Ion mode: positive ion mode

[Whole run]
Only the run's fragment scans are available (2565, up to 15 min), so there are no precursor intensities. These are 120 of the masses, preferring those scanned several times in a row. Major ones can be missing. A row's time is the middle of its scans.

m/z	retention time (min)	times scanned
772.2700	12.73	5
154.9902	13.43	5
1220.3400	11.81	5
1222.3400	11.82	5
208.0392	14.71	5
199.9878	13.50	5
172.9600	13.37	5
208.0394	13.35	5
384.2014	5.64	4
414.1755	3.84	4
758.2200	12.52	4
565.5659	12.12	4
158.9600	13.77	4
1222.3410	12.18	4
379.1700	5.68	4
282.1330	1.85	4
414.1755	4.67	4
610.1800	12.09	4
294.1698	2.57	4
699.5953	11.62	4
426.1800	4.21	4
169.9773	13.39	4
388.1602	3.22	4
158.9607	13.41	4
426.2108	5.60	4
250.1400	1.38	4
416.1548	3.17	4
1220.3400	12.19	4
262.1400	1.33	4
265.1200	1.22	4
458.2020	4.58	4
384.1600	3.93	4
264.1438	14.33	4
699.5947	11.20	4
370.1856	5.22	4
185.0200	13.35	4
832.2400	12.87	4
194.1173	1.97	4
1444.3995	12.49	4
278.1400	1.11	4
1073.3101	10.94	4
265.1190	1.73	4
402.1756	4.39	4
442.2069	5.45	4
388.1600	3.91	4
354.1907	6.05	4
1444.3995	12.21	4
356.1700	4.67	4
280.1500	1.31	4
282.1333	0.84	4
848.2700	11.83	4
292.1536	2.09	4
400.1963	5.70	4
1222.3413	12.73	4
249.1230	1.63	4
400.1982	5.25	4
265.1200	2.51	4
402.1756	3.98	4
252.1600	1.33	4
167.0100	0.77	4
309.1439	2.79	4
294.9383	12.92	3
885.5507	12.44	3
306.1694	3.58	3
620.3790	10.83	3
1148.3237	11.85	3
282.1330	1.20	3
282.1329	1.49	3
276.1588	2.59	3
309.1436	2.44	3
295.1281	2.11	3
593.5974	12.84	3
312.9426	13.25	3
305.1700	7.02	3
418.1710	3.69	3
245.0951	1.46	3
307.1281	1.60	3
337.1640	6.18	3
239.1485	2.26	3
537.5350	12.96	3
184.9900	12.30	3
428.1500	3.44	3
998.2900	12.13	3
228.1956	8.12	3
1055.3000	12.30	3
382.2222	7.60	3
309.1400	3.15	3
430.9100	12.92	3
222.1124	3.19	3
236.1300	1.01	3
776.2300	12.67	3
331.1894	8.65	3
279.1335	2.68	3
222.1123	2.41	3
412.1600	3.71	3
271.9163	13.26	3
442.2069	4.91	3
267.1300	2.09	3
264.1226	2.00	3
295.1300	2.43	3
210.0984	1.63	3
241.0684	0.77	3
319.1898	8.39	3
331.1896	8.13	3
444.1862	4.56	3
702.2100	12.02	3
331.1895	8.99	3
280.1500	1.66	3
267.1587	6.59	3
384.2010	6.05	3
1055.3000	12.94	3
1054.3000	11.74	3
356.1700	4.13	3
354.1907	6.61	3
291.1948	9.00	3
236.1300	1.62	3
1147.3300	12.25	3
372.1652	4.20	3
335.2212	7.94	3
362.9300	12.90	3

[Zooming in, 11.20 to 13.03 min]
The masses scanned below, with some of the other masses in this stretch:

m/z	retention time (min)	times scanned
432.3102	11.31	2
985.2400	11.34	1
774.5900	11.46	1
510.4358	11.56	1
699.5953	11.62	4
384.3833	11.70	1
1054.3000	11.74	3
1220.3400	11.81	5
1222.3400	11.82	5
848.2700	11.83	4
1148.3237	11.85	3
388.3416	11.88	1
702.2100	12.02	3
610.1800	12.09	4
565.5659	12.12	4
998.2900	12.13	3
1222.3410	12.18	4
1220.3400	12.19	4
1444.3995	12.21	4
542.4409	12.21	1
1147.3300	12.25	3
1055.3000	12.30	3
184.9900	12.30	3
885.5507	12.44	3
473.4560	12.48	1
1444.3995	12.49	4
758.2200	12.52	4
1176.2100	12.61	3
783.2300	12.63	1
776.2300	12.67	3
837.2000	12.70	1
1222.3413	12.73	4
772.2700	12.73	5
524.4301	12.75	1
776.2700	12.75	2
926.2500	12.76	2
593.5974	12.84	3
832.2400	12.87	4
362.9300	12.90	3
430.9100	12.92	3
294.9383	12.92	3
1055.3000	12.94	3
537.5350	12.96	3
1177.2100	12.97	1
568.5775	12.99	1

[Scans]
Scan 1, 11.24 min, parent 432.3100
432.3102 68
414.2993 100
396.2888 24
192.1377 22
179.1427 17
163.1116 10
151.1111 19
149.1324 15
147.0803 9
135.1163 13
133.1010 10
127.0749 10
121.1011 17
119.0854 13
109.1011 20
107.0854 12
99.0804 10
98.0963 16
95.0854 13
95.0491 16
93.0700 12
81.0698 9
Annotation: Ion formula C26H42NO4+; adduct and structure open.
Assigned peaks: 81.0698 C6H9+ | 93.0700 C7H9+ | 95.0491 C6H7O+ | 95.0854 C7H11+ | 98.0963 C6H12N+ | 99.0804 C6H11O+ | 107.0854 C8H11+ | 109.1011 C8H13+ | 119.0854 C9H11+ | 121.1011 C9H13+ | 127.0749 C7H11O2+ | 133.1010 C10H13+ | 135.1163 C10H15+ | 147.0803 C10H11O+ | 149.1324 C11H17+ | 151.1111 C10H15O+ | 163.1116 C11H15O+ | 179.1427 C12H19O+ | 192.1377 C12H18NO+ | 396.2888 C26H38NO2+ (loss of 2 H2O) | 414.2993 C26H40NO3+ (loss of H2O) | 432.3102 precursor

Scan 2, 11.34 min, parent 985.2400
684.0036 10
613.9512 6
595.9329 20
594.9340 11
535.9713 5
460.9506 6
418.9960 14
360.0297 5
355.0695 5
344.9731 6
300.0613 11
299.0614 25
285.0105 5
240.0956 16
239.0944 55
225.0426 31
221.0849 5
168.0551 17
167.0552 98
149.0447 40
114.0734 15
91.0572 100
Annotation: Reads as siloxane background ion.

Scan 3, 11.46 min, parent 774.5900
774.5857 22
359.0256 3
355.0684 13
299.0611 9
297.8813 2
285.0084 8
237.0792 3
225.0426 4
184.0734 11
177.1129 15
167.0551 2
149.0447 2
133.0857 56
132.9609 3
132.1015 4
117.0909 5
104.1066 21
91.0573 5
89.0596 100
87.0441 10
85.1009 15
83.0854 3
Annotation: Ion formula C39H84NO13+; adduct and structure open. Likely class: Organooxygen compounds.
Assigned peaks: 85.1009 C6H13+ | 87.0441 C4H7O2+ | 89.0596 C4H9O2+ | 117.0909 C6H13O2+ | 133.0857 C6H13O3+ | 299.0611 C9H15O11+ | 774.5857 precursor

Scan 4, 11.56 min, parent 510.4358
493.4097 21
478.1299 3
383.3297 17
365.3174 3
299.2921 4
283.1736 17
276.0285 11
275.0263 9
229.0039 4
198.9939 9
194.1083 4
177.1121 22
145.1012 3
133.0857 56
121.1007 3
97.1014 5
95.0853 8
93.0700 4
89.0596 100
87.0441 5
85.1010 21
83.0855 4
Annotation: C27H60NO7+; most likely C27H56O7 as [M+NH4]+. No structure assigned. Likely class: Organooxygen compounds.
Assigned peaks: 85.1010 C6H13+ | 87.0441 C4H7O2+ | 95.0853 C7H11+ | 97.1014 C7H13+ | 493.4097 C27H57O7+ (loss of NH3)
Ranked candidates for C27H56O7 [M+NH4]+: CCCCCCCCCCCCCCCOCCOCCOCCOCCOCCOCCO, p=0.50 | not listed, p=0.50

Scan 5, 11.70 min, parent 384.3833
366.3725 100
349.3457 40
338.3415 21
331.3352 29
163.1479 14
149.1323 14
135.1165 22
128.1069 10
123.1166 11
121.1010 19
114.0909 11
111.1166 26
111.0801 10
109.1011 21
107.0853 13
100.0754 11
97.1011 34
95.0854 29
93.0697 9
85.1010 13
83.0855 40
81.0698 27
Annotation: Ion formula C24H50NO2+; adduct and structure open. Likely class: Fatty Acyls.
Assigned peaks: 81.0698 C6H9+ | 83.0855 C6H11+ | 85.1010 C6H13+ | 93.0697 C7H9+ | 95.0854 C7H11+ | 97.1011 C7H13+ | 100.0754 C5H10NO+ | 107.0853 C8H11+ | 109.1011 C8H13+ | 111.0801 C7H11O+ | 111.1166 C8H15+ | 114.0909 C6H12NO+ | 121.1010 C9H13+ | 123.1166 C9H15+ | 128.1069 C7H14NO+ | 135.1165 C10H15+ | 149.1323 C11H17+ | 163.1479 C12H19+ | 331.3352 C24H43+ (loss of 2 H2O + NH3) | 338.3415 C22H44NO+ (loss of C2H6O) | 349.3457 C24H45O+ (loss of H2O + NH3) | 366.3725 C24H48NO+ (loss of H2O)

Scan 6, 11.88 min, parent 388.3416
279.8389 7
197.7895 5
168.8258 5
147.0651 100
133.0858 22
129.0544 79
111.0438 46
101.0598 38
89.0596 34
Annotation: C22H42O4, seen as [M+NH4]+; assigned to Di(2-ethylhexyl) adipate, CCCCC(CC)COC(=O)CCCCC(=O)OCC(CC)CCCC. Likely class: Fatty Acyls.
Assigned peaks: 101.0598 C5H9O2+ | 111.0438 C6H7O2+ | 129.0544 C6H9O3+ | 147.0651 C6H11O4+
Ranked candidates for C22H42O4 [M+NH4]+: Di(2-ethylhexyl) adipate, CCCCC(CC)COC(=O)CCCCC(=O)OCC(CC)CCCC, p=0.91 | not listed, p=0.09

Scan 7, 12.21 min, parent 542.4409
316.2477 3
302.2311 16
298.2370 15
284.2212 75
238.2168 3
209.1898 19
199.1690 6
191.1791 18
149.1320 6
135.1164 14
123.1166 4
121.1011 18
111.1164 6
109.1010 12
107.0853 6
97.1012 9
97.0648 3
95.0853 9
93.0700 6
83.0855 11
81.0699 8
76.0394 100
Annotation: Ion formula C31H60NO6+; adduct and structure open. Likely class: Carboxylic acids and derivatives.
Assigned peaks: 76.0394 C2H6NO2+ | 81.0699 C6H9+ | 83.0855 C6H11+ | 93.0700 C7H9+ | 95.0853 C7H11+ | 97.1012 C7H13+ | 107.0853 C8H11+ | 109.1010 C8H13+ | 111.1164 C8H15+ | 121.1011 C9H13+ | 123.1166 C9H15+ | 135.1164 C10H15+ | 149.1320 C11H17+ | 191.1791 C14H23+ | 199.1690 C12H23O2+ | 209.1898 C14H25O+ | 284.2212 C16H30NO3+ | 298.2370 C17H32NO3+ | 302.2311 C16H32NO4+

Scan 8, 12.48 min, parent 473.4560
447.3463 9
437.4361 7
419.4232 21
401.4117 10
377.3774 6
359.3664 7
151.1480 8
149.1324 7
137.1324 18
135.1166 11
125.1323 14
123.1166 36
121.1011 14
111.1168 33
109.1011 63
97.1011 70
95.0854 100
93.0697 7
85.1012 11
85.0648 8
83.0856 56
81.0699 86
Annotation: C29H61O4+; most likely C29H60O4 as [M+H]+. No structure assigned. Likely class: Fatty Acyls.
Assigned peaks: 81.0699 C6H9+ | 83.0856 C6H11+ | 85.0648 C5H9O+ | 85.1012 C6H13+ | 93.0697 C7H9+ | 95.0854 C7H11+ | 97.1011 C7H13+ | 109.1011 C8H13+ | 111.1168 C8H15+ | 121.1011 C9H13+ | 123.1166 C9H15+ | 125.1323 C9H17+ | 135.1166 C10H15+ | 137.1324 C10H17+ | 149.1324 C11H17+ | 151.1480 C11H19+ | 359.3664 C26H47+ | 377.3774 C26H49O+ | 419.4232 C29H55O+ (loss of 3 H2O) | 437.4361 C29H57O2+ (loss of 2 H2O)

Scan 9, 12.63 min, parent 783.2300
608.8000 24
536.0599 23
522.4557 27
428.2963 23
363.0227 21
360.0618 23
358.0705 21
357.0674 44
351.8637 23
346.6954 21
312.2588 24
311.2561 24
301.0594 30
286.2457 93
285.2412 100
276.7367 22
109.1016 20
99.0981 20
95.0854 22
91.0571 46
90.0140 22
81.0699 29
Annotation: Fragments with one fitting formula: 95.0854 C7H11+, 81.0699 C6H9+.

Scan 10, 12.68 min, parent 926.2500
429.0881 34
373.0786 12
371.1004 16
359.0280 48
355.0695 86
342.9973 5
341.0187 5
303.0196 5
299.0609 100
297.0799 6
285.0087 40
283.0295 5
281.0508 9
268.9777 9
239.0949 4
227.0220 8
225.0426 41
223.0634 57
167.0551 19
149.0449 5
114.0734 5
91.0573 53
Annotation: Reads as siloxane background ion.

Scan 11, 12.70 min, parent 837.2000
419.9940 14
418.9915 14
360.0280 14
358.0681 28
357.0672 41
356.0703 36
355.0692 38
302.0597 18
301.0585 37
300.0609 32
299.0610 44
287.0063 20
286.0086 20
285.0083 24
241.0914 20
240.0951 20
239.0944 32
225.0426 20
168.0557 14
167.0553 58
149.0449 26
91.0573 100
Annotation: Reads as siloxane background ion.

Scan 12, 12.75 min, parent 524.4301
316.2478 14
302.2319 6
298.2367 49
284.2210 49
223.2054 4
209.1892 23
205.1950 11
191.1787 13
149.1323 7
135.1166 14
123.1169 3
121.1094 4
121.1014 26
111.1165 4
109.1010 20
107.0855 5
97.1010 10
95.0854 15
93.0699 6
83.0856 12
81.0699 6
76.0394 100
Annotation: Ion formula C31H58NO5+; adduct and structure open. Likely class: Carboxylic acids and derivatives.
Assigned peaks: 76.0394 C2H6NO2+ | 81.0699 C6H9+ | 83.0856 C6H11+ | 93.0699 C7H9+ | 95.0854 C7H11+ | 97.1010 C7H13+ | 107.0855 C8H11+ | 109.1010 C8H13+ | 111.1165 C8H15+ | 121.1014 C9H13+ | 135.1166 C10H15+ | 149.1323 C11H17+ | 191.1787 C14H23+ | 205.1950 C15H25+ | 209.1892 C14H25O+ | 223.2054 C15H27O+ | 284.2210 C16H30NO3+ | 298.2367 C17H32NO3+ | 302.2319 C16H32NO4+ | 316.2478 C17H34NO4+

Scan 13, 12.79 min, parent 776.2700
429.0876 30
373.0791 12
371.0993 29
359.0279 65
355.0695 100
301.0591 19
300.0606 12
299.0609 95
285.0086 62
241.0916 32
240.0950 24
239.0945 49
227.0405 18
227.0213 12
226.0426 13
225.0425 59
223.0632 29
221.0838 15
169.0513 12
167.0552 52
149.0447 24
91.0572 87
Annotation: Reads as siloxane background ion.

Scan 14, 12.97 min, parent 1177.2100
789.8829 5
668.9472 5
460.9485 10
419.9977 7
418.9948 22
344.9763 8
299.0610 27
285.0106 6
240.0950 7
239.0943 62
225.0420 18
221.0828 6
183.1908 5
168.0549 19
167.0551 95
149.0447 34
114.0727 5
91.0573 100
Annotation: Reads as siloxane background ion.

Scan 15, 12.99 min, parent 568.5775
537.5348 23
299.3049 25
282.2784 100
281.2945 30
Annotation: C35H74N3O2+; most likely C35H70N2O2 as [M+NH4]+. No structure assigned.
Assigned peaks: 281.2945 C18H37N2+ | 282.2784 C18H36NO+ | 299.3049 C18H39N2O+ | 537.5348 C34H69N2O2+ (loss of CH5N)
Ranked candidates for C35H70N2O2 [M+NH4]+: N-[2-(hexadecanoylamino)ethyl]heptadecanamide, CCCCCCCCCCCCCCCCC(=O)NCCNC(=O)CCCCCCCCCCCCCCC, p=0.36 | not listed, p=0.64

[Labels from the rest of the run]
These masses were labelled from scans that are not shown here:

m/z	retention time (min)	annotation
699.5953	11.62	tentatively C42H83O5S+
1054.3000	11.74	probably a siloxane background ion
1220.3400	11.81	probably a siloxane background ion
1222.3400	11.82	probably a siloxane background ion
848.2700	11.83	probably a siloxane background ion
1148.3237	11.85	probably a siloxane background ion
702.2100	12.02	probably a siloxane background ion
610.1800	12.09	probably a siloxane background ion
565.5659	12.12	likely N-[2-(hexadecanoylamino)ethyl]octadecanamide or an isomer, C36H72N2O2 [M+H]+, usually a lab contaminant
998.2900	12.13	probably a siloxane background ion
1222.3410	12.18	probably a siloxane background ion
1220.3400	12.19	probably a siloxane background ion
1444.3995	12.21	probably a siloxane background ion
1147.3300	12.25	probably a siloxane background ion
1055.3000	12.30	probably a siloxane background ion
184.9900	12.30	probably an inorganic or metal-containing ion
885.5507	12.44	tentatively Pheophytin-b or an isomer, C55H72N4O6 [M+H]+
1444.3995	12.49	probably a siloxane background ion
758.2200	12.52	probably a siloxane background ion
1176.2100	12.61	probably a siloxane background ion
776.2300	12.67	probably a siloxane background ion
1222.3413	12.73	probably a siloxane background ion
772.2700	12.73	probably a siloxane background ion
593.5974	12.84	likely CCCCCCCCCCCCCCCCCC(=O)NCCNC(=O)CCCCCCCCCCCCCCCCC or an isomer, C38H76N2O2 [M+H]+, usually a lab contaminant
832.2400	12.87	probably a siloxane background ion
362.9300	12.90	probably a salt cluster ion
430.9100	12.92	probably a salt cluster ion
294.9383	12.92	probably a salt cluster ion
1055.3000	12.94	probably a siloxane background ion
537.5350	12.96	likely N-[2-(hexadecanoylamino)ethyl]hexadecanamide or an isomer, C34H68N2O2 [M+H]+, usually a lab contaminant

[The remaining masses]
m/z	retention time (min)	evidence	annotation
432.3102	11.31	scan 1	C26H42NO4+
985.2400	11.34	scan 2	probably a siloxane background ion
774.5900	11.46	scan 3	C39H84NO13+
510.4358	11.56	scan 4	probably C27H56O7 [M+NH4]+, in a PEG-type series, so probably a contaminant
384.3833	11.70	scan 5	C24H50NO2+
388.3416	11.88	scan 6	Di(2-ethylhexyl) adipate, C22H42O4 [M+NH4]+, usually a lab contaminant
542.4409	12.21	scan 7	C31H60NO6+
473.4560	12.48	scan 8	probably C29H60O4 [M+H]+
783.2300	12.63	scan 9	not assigned
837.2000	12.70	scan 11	probably a siloxane background ion
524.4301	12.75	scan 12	C31H58NO5+
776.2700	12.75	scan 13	probably a siloxane background ion
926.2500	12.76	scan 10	probably a siloxane background ion
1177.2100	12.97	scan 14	probably a siloxane background ion
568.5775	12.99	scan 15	probably C35H70N2O2 [M+NH4]+